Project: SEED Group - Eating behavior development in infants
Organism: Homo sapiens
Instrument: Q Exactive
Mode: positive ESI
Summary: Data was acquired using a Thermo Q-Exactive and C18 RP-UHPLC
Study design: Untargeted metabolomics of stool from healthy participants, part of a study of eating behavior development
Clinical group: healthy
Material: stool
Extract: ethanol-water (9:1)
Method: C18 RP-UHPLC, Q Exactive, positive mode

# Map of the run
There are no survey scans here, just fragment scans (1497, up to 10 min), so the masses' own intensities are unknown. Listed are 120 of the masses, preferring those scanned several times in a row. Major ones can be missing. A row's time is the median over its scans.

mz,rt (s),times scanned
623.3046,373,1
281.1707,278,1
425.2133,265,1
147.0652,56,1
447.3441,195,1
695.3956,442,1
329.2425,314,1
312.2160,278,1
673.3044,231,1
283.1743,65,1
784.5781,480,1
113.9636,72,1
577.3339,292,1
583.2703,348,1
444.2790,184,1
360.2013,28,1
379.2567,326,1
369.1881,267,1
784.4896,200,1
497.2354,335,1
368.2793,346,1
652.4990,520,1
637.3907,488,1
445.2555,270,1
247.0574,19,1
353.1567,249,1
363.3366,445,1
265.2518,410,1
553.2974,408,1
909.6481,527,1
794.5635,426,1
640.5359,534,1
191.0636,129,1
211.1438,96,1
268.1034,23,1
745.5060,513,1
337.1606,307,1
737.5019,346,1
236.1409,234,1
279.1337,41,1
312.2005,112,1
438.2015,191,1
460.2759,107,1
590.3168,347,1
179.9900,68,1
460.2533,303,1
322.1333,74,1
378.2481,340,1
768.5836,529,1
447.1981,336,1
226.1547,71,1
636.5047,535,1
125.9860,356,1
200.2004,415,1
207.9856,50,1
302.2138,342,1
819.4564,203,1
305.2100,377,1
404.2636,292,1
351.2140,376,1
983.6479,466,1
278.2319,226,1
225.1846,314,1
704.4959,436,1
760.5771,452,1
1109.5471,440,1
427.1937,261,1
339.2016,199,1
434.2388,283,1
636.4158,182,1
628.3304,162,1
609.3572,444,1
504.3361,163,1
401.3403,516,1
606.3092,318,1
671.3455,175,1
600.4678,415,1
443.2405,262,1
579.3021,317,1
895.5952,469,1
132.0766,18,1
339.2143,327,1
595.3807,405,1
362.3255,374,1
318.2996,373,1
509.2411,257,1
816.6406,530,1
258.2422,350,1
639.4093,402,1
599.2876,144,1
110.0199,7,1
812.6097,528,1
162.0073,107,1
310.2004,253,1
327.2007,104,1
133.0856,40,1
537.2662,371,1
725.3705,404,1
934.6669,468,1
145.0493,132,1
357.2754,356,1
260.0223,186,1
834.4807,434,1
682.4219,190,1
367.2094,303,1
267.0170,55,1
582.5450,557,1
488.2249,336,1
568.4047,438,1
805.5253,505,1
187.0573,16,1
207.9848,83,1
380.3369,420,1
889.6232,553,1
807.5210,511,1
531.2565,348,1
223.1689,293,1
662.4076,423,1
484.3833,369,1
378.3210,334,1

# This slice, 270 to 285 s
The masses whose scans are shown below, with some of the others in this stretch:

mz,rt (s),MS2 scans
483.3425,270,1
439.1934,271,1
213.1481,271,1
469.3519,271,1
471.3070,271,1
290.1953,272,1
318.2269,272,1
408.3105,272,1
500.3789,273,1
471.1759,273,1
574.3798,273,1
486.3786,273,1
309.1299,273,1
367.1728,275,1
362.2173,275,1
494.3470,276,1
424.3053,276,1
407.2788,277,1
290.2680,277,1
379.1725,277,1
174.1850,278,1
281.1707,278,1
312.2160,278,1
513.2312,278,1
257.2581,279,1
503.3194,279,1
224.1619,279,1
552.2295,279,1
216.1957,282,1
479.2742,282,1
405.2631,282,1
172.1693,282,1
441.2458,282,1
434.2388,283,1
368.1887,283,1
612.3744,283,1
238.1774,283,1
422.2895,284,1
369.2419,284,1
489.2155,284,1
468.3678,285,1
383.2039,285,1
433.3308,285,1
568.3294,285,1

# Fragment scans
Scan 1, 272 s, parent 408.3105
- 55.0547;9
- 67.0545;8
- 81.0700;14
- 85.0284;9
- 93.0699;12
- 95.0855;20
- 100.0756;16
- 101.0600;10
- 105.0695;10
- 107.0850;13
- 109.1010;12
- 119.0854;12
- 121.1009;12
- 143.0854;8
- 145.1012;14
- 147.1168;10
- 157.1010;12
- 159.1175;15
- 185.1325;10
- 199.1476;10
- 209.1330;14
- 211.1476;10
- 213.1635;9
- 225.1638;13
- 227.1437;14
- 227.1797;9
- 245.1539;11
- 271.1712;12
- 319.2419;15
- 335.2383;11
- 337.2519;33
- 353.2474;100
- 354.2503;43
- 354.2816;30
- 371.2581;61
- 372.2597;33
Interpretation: Ion formula C24H42NO4+; adduct and structure open. Some main peaks are unassigned, so the spectrum may be mixed.

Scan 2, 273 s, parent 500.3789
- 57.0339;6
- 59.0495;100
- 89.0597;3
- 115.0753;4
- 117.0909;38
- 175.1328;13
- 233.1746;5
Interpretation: Likely PPG (8), CC(O)COC(C)COC(C)COC(C)COC(C)COC(C)COC(C)COC(C)CO (C24H50O9, [M+NH4]+).
Ranked candidates for C24H50O9 [M+NH4]+:
72% PPG (8), CC(O)COC(C)COC(C)COC(C)COC(C)COC(C)COC(C)COC(C)CO
6% CC(O)COC(C)COC(C)COC(C)COCC(C)OCC(C)OCC(C)OCC(C)O
22% not listed
Assigned peaks:
233.1746 = C12H25O4+
175.1328 = C9H19O3+
117.0909 = C6H13O2+
59.0495 = C3H7O+
57.0339 = C3H5O+

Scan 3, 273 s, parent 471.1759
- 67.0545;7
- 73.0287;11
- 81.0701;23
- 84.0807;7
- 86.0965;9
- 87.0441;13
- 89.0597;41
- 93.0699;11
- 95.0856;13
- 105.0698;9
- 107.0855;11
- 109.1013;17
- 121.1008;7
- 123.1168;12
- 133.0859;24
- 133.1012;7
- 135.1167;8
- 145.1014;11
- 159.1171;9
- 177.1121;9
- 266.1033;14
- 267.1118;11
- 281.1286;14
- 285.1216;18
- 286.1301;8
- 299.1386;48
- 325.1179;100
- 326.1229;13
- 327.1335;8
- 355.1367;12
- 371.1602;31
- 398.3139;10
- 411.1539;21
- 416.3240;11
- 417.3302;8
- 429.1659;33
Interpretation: Tentative composition C24H27N2O8+.
Assigned peaks:
429.1659 = C22H25N2O7+ (C2H2O lost)
411.1539 = C22H23N2O6+ (C2H4O2 lost)
371.1602 = C20H23N2O5+ (C4H4O3 lost)
355.1367 = C17H23O8+ (C7H4N2 lost)
327.1335 = C18H19N2O4+ (C6H8O4 lost)
325.1179 = C18H17N2O4+ (C6H10O4 lost)
299.1386 = C17H19N2O3+ (C7H8O5 lost)
285.1216 = C16H17N2O3+ (C8H10O5 lost)
281.1286 = C17H17N2O2+ (C7H10O6 lost)
267.1118 = C16H15N2O2+
266.1033 = C13H16NO5+
177.1121 = C8H17O4+
159.1171 = C12H15+
145.1014 = C11H13+
135.1167 = C10H15+
123.1168 = C9H15+
121.1008 = C9H13+
109.1013 = C8H13+
107.0855 = C8H11+
105.0698 = C8H9+
95.0856 = C7H11+
93.0699 = C7H9+
89.0597 = C4H9O2+
87.0441 = C4H7O2+
86.0965 = C5H12N+
84.0807 = C5H10N+
81.0701 = C6H9+
73.0287 = C3H5O2+
67.0545 = C5H7+

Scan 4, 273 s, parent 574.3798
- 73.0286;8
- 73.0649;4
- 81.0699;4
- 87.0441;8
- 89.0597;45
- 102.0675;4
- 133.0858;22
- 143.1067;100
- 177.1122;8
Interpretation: Likely CCCCCC(=O)OCCOCCOCCOCCOCCOCCOCCOCCOCCOCCO (C26H52O12, [M+NH4]+).
Ranked candidates for C26H52O12 [M+NH4]+:
71% CCCCCC(=O)OCCOCCOCCOCCOCCOCCOCCOCCOCCOCCO
29% not listed
Assigned peaks:
177.1122 = C8H17O4+
143.1067 = C8H15O2+
89.0597 = C4H9O2+
87.0441 = C4H7O2+
73.0286 = C3H5O2+

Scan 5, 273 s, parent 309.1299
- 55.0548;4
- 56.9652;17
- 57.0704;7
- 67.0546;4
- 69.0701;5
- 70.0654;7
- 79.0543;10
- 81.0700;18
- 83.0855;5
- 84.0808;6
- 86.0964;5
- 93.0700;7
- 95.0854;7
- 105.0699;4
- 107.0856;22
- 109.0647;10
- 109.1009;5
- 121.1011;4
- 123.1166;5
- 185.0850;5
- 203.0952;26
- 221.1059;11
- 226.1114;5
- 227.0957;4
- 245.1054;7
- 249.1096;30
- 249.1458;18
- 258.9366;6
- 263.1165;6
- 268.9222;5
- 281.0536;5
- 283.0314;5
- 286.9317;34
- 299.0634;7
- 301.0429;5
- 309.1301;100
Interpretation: Mass differences fit C2H4O2 to 249.1096. By mass alone: 123.1166 C9H15+, 121.1011 C9H13+, 109.1009 C8H13+, 107.0856 C8H11+, 105.0699 C8H9+, 95.0854 C7H11+, 93.0700 C7H9+, 86.0964 C5H12N+, 84.0808 C5H10N+, 83.0855 C6H11+, 81.0700 C6H9+, 79.0543 C6H7+, 70.0654 C4H8N+, 69.0701 C5H9+, 67.0546 C5H7+, 57.0704 C4H9+, 55.0548 C4H7+. Often a marker: 86.0964 (leucine or isoleucine immonium), 84.0808 (lysine or pipecolate immonium), 70.0654 (proline immonium); isomers are possible. No formula scored well. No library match.

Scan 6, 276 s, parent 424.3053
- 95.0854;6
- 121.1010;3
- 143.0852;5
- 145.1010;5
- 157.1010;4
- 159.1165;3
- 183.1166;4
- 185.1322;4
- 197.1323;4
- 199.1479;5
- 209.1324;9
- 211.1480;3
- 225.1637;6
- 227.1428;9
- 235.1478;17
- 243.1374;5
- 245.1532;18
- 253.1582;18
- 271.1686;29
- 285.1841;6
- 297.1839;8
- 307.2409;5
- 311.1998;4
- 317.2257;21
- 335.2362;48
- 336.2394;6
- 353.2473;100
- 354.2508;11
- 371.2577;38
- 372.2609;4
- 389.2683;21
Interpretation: [M+NH4]+ of C24H38O5; best candidate, uncertain: 7-Ketodeoxycholic acid, CC(CCC(=O)O)C1CCC2C3C(=O)CC4CC(O)CCC4(C)C3CC(O)C12C. Class: Steroids and steroid derivatives.
Ranked candidates for C24H38O5 [M+NH4]+:
67% 7-Ketodeoxycholic acid, CC(CCC(=O)O)C1CCC2C3C(=O)CC4CC(O)CCC4(C)C3CC(O)C12C
33% not listed
Assigned peaks:
389.2683 = C24H37O4+ (H2O + NH3 lost)
371.2577 = C24H35O3+ (2 H2O + NH3 lost)
353.2473 = C24H33O2+
335.2362 = C24H31O+
311.1998 = C21H27O2+
307.2409 = C23H31+
227.1428 = C16H19O+
225.1637 = C17H21+
209.1324 = C16H17+
199.1479 = C15H19+
197.1323 = C15H17+
185.1322 = C14H17+
183.1166 = C14H15+
157.1010 = C12H13+
145.1010 = C11H13+
143.0852 = C11H11+
95.0854 = C7H11+

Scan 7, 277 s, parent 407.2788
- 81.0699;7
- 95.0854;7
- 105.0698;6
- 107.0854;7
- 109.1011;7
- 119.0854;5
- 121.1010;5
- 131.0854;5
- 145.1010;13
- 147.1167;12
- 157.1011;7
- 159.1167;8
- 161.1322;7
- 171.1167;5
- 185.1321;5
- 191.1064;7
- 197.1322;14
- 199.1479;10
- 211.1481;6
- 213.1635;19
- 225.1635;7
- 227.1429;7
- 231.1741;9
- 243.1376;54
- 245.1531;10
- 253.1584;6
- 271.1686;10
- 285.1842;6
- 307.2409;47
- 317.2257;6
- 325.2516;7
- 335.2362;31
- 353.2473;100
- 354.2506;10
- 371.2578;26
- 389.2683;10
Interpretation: Comes out with scan 6, and together they fit one molecule, C24H38O5, as [M+NH4]+ there and [M+H]+ here. Without that clue: 3-alpha-7-beta-12-keto, C24H38O5, [M+H]+, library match (level 2). SMILES CC(CCC(=O)O)C1CCC2C3C(O)CC4CC(O)CCC4(C)C3CC(=O)C12C.
Assigned peaks:
389.2683 = C24H37O4+ (H2O lost)
371.2578 = C24H35O3+ (2 H2O lost)
353.2473 = C24H33O2+ (3 H2O lost)
335.2362 = C24H31O+
325.2516 = C23H33O+
317.2257 = C24H29+
307.2409 = C23H31+
245.1531 = C16H21O2+ (C8H18O3 lost)
231.1741 = C16H23O+ (C8H16O4 lost)
213.1635 = C16H21+ (C8H18O5 lost)
211.1481 = C16H19+
199.1479 = C15H19+
197.1322 = C15H17+
191.1064 = C12H15O2+
185.1321 = C14H17+
171.1167 = C13H15+
161.1322 = C12H17+
159.1167 = C12H15+
157.1011 = C12H13+
147.1167 = C11H15+
145.1010 = C11H13+
131.0854 = C10H11+
121.1010 = C9H13+
119.0854 = C9H11+
109.1011 = C8H13+
107.0854 = C8H11+
105.0698 = C8H9+
95.0854 = C7H11+
81.0699 = C6H9+

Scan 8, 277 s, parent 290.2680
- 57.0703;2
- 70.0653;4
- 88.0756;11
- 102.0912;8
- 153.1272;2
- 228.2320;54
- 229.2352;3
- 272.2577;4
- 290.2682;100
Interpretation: [M+H]+ of C16H35NO3; probably 2-[decyl-[2-(2-hydroxyethoxy)ethyl]amino]ethanol, CCCCCCCCCCN(CCO)CCOCCO or a near isomer. Class: Organonitrogen compounds.
Assigned peaks:
290.2682 = C16H36NO3+ (precursor)
272.2577 = C16H34NO2+ (H2O lost)
228.2320 = C14H30NO+ (C2H6O2 lost)
153.1272 = C10H17O+
102.0912 = C5H12NO+ (C11H24O2 lost)
88.0756 = C4H10NO+
70.0653 = C4H8N+

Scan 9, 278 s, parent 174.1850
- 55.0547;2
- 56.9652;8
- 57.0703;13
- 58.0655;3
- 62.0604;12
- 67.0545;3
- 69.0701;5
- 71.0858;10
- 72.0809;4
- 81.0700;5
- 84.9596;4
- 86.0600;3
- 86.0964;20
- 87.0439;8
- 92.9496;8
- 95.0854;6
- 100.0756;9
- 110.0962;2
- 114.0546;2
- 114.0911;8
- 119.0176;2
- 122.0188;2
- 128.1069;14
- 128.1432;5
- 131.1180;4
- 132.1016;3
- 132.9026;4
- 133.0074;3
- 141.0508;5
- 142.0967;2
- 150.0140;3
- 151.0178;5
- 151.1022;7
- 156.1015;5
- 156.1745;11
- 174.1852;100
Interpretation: Ion formula C10H24NO+; adduct and structure open. Possibly formed in the source.

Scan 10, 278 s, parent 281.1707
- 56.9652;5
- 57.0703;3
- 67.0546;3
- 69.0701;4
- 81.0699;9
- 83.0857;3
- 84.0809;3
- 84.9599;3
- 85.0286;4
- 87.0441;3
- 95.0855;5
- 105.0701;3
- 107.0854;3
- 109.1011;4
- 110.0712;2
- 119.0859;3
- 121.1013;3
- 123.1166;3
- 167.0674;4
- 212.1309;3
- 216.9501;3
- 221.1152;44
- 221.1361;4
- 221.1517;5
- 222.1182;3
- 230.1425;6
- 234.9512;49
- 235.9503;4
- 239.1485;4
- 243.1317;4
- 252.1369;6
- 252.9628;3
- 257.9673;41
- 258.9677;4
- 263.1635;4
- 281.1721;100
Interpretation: Likely formula C14H26O4 ([M+Na]+, ion C14H26NaO4+).

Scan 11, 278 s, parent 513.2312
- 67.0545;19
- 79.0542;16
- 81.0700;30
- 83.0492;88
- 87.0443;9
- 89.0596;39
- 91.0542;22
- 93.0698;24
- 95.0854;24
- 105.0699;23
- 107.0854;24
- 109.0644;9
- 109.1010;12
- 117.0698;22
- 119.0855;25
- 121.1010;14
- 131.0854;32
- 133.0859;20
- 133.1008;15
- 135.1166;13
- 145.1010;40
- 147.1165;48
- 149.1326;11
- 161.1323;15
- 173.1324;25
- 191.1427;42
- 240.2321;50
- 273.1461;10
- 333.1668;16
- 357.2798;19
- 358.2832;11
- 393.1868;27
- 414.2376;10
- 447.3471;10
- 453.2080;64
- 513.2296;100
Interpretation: Likely formula C23H38O11 ([M+Na]+, ion C23H38NaO11+). This ion alone may not settle the call.
Assigned peaks:
513.2296 = C23H38NaO11+ (precursor)
453.2080 = C21H34NaO9+ (C2H4O2 lost)
393.1868 = C19H30NaO7+ (C4H8O4 lost)
333.1668 = C17H26NaO5+ (C6H12O6 lost)
273.1461 = C15H22NaO3+
191.1427 = C13H19O+
173.1324 = C13H17+
161.1323 = C12H17+
149.1326 = C11H17+
147.1165 = C11H15+
145.1010 = C11H13+
135.1166 = C10H15+
131.0854 = C10H11+
121.1010 = C9H13+
119.0855 = C9H11+
117.0698 = C9H9+
109.1010 = C8H13+
109.0644 = C7H9O+
107.0854 = C8H11+
105.0699 = C8H9+
95.0854 = C7H11+
93.0698 = C7H9+
91.0542 = C7H7+
89.0596 = C4H9O2+
87.0443 = C4H7O2+
83.0492 = C5H7O+
81.0700 = C6H9+
79.0542 = C6H7+
67.0545 = C5H7+

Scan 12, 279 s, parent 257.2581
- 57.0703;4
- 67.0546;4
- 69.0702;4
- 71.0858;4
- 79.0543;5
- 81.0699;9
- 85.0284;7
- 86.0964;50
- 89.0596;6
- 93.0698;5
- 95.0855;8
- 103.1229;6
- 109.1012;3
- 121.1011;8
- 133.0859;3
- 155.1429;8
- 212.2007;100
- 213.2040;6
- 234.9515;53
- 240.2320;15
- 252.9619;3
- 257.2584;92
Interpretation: Likely formula C15H32N2O ([M+H]+, ion C15H33N2O+).
Assigned peaks:
257.2584 = C15H33N2O+ (precursor)
240.2320 = C15H30NO+ (NH3 lost)
212.2007 = C13H26NO+ (C2H7N lost)
155.1429 = C10H19O+ (C5H14N2 lost)
121.1011 = C9H13+
103.1229 = C5H15N2+ (C10H18O lost)
95.0855 = C7H11+
93.0698 = C7H9+
86.0964 = C5H12N+ (C10H21NO lost)
81.0699 = C6H9+
79.0543 = C6H7+

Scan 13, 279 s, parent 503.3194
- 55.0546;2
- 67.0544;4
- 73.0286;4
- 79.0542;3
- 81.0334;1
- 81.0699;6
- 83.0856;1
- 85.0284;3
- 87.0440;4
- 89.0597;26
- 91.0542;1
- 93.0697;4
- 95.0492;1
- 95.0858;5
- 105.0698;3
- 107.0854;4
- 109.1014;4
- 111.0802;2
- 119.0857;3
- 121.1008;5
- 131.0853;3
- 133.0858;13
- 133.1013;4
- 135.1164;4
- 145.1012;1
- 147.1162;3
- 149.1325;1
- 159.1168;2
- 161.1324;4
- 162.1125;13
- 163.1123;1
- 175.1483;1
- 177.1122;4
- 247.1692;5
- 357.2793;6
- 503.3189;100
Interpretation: By mass alone: 163.1123 C11H15O+, 162.1125 C7H16NO3+, 161.1324 C12H17+, 159.1168 C12H15+, 149.1325 C11H17+, 147.1162 C11H15+, 145.1012 C11H13+, 135.1164 C10H15+, 131.0853 C10H11+, 121.1008 C9H13+, 119.0857 C9H11+, 109.1014 C8H13+, 107.0854 C8H11+, 105.0698 C8H9+, 95.0858 C7H11+, 93.0697 C7H9+, 89.0597 C4H9O2+, 87.0440 C4H7O2+, 85.0284 C4H5O2+, 81.0699 C6H9+, 79.0542 C6H7+, 73.0286 C3H5O2+, 67.0544 C5H7+, 55.0546 C4H7+. Often a marker: 89.0597 (polyethylene glycol unit); isomers are possible. No formula scored well. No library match.

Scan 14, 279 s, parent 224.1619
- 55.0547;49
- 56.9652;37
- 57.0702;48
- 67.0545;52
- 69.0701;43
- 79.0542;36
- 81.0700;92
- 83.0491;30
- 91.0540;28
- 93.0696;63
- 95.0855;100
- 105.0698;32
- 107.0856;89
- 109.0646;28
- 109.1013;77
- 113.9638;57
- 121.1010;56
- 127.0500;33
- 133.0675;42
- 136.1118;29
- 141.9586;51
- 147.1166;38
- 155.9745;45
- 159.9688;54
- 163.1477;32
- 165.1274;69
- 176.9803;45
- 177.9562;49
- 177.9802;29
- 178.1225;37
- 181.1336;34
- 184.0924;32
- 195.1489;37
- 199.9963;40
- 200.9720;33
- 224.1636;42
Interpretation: By mass alone: 69.0701 C5H9+, 57.0702 C4H9+, 55.0547 C4H7+. No formula scored well. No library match.

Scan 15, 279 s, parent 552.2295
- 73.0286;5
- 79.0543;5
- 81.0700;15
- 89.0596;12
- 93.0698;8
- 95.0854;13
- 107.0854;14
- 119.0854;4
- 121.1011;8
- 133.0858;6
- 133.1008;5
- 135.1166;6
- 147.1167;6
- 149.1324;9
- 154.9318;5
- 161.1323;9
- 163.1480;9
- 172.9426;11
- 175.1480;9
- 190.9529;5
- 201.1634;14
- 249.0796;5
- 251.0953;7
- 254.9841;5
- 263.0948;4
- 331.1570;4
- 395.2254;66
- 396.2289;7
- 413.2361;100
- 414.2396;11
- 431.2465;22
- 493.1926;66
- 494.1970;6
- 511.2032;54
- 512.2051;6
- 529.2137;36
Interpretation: By mass alone: 163.1480 C12H19+, 161.1323 C12H17+, 149.1324 C11H17+, 147.1167 C11H15+, 135.1166 C10H15+, 121.1011 C9H13+, 107.0854 C8H11+, 95.0854 C7H11+, 93.0698 C7H9+, 89.0596 C4H9O2+, 81.0700 C6H9+, 73.0286 C3H5O2+. Formula candidates: C28H39KN3O4S+, score 0.48. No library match.

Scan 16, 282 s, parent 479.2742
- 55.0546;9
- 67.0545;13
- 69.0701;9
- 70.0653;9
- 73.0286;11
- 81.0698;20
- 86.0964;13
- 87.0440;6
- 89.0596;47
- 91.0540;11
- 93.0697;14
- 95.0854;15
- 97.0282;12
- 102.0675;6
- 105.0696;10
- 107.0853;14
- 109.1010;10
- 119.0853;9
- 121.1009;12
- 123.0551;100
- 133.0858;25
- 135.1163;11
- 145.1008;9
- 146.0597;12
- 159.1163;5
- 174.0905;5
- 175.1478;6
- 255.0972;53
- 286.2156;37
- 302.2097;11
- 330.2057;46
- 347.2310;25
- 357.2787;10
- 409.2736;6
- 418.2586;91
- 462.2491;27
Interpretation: Tentative composition C25H39N2O7+.
Assigned peaks:
462.2491 = C25H36NO7+ (NH3 lost)
418.2586 = C24H36NO5+ (CH3NO2 lost)
357.2787 = C24H37O2+ (CH2N2O5 lost)
347.2310 = C20H31N2O3+ (C5H8O4 lost)
330.2057 = C20H28NO3+ (C5H11NO4 lost)
302.2097 = C19H28NO2+ (C6H11NO5 lost)
286.2156 = C19H28NO+ (C6H11NO6 lost)
255.0972 = C11H15N2O5+
175.1478 = C13H19+
174.0905 = C11H12NO+
159.1163 = C12H15+
146.0597 = C9H8NO+
145.1008 = C11H13+
135.1163 = C10H15+
123.0551 = C6H7N2O+
121.1009 = C9H13+
119.0853 = C9H11+
109.1010 = C8H13+
107.0853 = C8H11+
105.0696 = C8H9+
97.0282 = C5H5O2+
95.0854 = C7H11+
93.0697 = C7H9+
91.0540 = C7H7+
87.0440 = C4H7O2+
86.0964 = C5H12N+
81.0698 = C6H9+
73.0286 = C3H5O2+
70.0653 = C4H8N+
69.0701 = C5H9+
67.0545 = C5H7+
55.0546 = C4H7+

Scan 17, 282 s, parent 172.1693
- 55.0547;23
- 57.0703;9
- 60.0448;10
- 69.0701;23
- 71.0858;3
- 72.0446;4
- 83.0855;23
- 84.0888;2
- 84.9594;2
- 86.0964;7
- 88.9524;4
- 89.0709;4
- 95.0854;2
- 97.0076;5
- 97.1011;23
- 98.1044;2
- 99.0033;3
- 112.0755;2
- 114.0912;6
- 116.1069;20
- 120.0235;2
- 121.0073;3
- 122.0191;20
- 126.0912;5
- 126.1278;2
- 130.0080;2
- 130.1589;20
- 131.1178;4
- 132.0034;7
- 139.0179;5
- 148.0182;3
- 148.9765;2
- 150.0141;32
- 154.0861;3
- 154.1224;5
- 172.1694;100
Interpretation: Likely formula C10H21NO ([M+H]+, ion C10H22NO+).
Assigned peaks:
172.1694 = C10H22NO+ (precursor)
130.1589 = C8H20N+ (C2H2O lost)
126.1278 = C8H16N+ (C2H6O lost)
116.1069 = C6H14NO+ (C4H8 lost)
114.0912 = C6H12NO+ (C4H10 lost)
97.1011 = C7H13+ (C3H9NO lost)
95.0854 = C7H11+
86.0964 = C5H12N+ (C5H10O lost)
83.0855 = C6H11+ (C4H11NO lost)
72.0446 = C3H6NO+ (C7H16 lost)
71.0858 = C5H11+ (C5H11NO lost)
69.0701 = C5H9+ (C5H13NO lost)
60.0448 = C2H6NO+ (C8H16 lost)
57.0703 = C4H9+ (C6H13NO lost)
55.0547 = C4H7+ (C6H15NO lost)

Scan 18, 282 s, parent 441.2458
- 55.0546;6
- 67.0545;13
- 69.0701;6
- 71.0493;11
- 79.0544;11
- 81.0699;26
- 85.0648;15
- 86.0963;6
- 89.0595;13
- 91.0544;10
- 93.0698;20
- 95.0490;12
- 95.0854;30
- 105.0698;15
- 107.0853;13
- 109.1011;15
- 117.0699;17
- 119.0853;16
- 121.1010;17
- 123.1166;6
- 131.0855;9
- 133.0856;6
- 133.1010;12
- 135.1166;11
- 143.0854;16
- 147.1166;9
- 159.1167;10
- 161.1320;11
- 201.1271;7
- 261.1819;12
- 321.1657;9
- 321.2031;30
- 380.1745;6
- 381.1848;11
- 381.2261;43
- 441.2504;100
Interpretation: Mass differences fit C2H4O2 to 381.2261, C6H12O6 to 261.1819. By mass alone: 161.1320 C12H17+, 159.1167 C12H15+, 147.1166 C11H15+, 143.0854 C11H11+, 135.1166 C10H15+, 131.0855 C10H11+, 123.1166 C9H15+, 121.1010 C9H13+, 119.0853 C9H11+, 117.0699 C9H9+, 109.1011 C8H13+, 107.0853 C8H11+, 105.0698 C8H9+, 95.0854 C7H11+, 93.0698 C7H9+, 91.0544 C7H7+, 89.0595 C4H9O2+, 86.0963 C5H12N+, 85.0648 C5H9O+, 81.0699 C6H9+, 79.0544 C6H7+, 71.0493 C4H7O+, 69.0701 C5H9+, 67.0545 C5H7+, 55.0546 C4H7+. Often a marker: 91.0544 (benzyl or tropylium), 89.0595 (polyethylene glycol unit); isomers are possible. No formula scored well. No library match.

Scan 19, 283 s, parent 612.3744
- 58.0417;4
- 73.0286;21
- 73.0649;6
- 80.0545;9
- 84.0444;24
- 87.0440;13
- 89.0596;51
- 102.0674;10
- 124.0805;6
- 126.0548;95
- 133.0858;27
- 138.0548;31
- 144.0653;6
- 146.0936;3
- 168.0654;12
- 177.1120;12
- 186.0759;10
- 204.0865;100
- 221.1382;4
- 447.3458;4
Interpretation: Likely formula C32H53NO10 ([M+H]+, ion C32H54NO10+). A better scan would help confirm this.
Ranked candidates for C32H53NO10 [M+H]+:
14% CC(=O)NC1C(OC2CCC3(C)C(C2)C(O)C(O)C2C4CCC(C(C)CCC(=O)O)C4(C)CCC23)OC(CO)C(O)C1O
9% CC(=O)NC1C(OC2CCC3(C)C(C2)CC(O)C2C3CC(O)C3(C)C(C(C)CCC(=O)O)CCC23)OC(CO)C(O)C1O
5% CC(=O)NC1C(OC2C(O)C3C4CCC(C(C)CCC(=O)O)C4(C)CCC3C3(C)CCC(O)CC23)OC(CO)C(O)C1O (in silico)
72% not listed
Assigned peaks:
447.3458 = C28H47O4+ (C4H7NO6 lost)
204.0865 = C8H14NO5+
186.0759 = C8H12NO4+
177.1120 = C8H17O4+
168.0654 = C8H10NO3+
144.0653 = C6H10NO3+
138.0548 = C7H8NO2+
126.0548 = C6H8NO2+
89.0596 = C4H9O2+
87.0440 = C4H7O2+
84.0444 = C4H6NO+
73.0649 = C4H9O+
73.0286 = C3H5O2+

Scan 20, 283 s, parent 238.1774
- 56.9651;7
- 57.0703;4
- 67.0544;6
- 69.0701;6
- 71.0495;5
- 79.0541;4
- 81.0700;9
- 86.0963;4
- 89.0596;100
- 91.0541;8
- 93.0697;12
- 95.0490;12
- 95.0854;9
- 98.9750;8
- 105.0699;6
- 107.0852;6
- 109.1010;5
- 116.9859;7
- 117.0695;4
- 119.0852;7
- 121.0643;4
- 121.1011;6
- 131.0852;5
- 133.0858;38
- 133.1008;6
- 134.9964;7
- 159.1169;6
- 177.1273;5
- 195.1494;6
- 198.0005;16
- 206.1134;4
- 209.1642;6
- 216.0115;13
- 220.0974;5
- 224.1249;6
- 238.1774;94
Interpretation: By mass alone: 89.0596 C4H9O2+, 69.0701 C5H9+. Often a marker: 89.0596 (polyethylene glycol unit); isomers are possible. No formula scored well. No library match.

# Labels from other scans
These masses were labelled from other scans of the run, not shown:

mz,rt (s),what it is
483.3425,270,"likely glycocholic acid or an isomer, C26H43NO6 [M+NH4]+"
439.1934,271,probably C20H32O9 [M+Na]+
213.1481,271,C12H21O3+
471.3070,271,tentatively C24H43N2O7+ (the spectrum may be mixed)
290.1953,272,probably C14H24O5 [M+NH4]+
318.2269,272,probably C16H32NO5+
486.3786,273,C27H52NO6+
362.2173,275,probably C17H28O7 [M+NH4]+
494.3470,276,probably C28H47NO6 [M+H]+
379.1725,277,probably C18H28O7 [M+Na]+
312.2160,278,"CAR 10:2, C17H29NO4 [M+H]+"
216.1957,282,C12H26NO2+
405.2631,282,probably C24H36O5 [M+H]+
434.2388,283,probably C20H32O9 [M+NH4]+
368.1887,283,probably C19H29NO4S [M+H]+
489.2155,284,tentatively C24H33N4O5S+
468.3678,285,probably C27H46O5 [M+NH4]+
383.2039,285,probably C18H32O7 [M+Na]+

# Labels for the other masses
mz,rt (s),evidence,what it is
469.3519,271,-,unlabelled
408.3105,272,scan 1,probably C24H42NO4+ (the spectrum may be mixed)
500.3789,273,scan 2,"likely PPG (8), C24H50O9 [M+NH4]+, usually a lab contaminant"
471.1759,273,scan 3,tentatively C24H27N2O8+
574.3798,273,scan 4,"likely CCCCCC(=O)OCCOCCOCCOCCOCCOCCOCCOCCOCCOCCO, C26H52O12 [M+NH4]+, usually a lab contaminant"
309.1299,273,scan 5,unlabelled
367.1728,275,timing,probably [M+Na]+ of the molecule that gives 362.2173 (C17H28O7)
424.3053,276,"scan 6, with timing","tentatively 7-Ketodeoxycholic acid, C24H38O5 [M+NH4]+, though it may just be [M+NH4]+ of the molecule that gives 407.2788 (putatively 3-alpha-7-beta-12-keto)"
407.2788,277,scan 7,"putatively 3-alpha-7-beta-12-keto, C24H38O5 [M+H]+"
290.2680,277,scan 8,"likely 2-[decyl-[2-(2-hydroxyethoxy)ethyl]amino]ethanol or an isomer, C16H35NO3 [M+H]+, usually a lab contaminant"
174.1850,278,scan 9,probably C10H24NO+
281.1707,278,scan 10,probably C14H26O4 [M+Na]+
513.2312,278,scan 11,probably C23H38O11 [M+Na]+
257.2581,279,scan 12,probably C15H32N2O [M+H]+
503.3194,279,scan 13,unlabelled
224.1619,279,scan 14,unlabelled
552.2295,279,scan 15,unlabelled
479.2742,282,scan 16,tentatively C25H39N2O7+
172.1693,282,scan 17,probably C10H21NO [M+H]+
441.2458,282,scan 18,unlabelled
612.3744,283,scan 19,probably C32H53NO10 [M+H]+
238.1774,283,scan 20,unlabelled
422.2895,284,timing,probably [M+NH4]+ of the molecule that gives 405.2631 (C24H36O5)
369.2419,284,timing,probably [M+H-2H2O]+ of the molecule that gives 405.2631 (C24H36O5)
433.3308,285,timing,probably [M+H-H2O]+ of the molecule that gives 468.3678 (C27H46O5)
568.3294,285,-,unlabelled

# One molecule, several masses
- At 275 s, 2 masses probably come from one molecule, C17H28O7: 362.2173 [M+NH4]+ and 367.1728 [M+Na]+.
- At 282 s, 3 masses probably come from one molecule, C24H36O5: 405.2631 [M+H]+, 422.2895 [M+NH4]+ and 369.2419 [M+H-2H2O]+.
- At 285 s, 2 masses probably come from one molecule, C27H46O5: 468.3678 [M+NH4]+ and 433.3308 [M+H-H2O]+.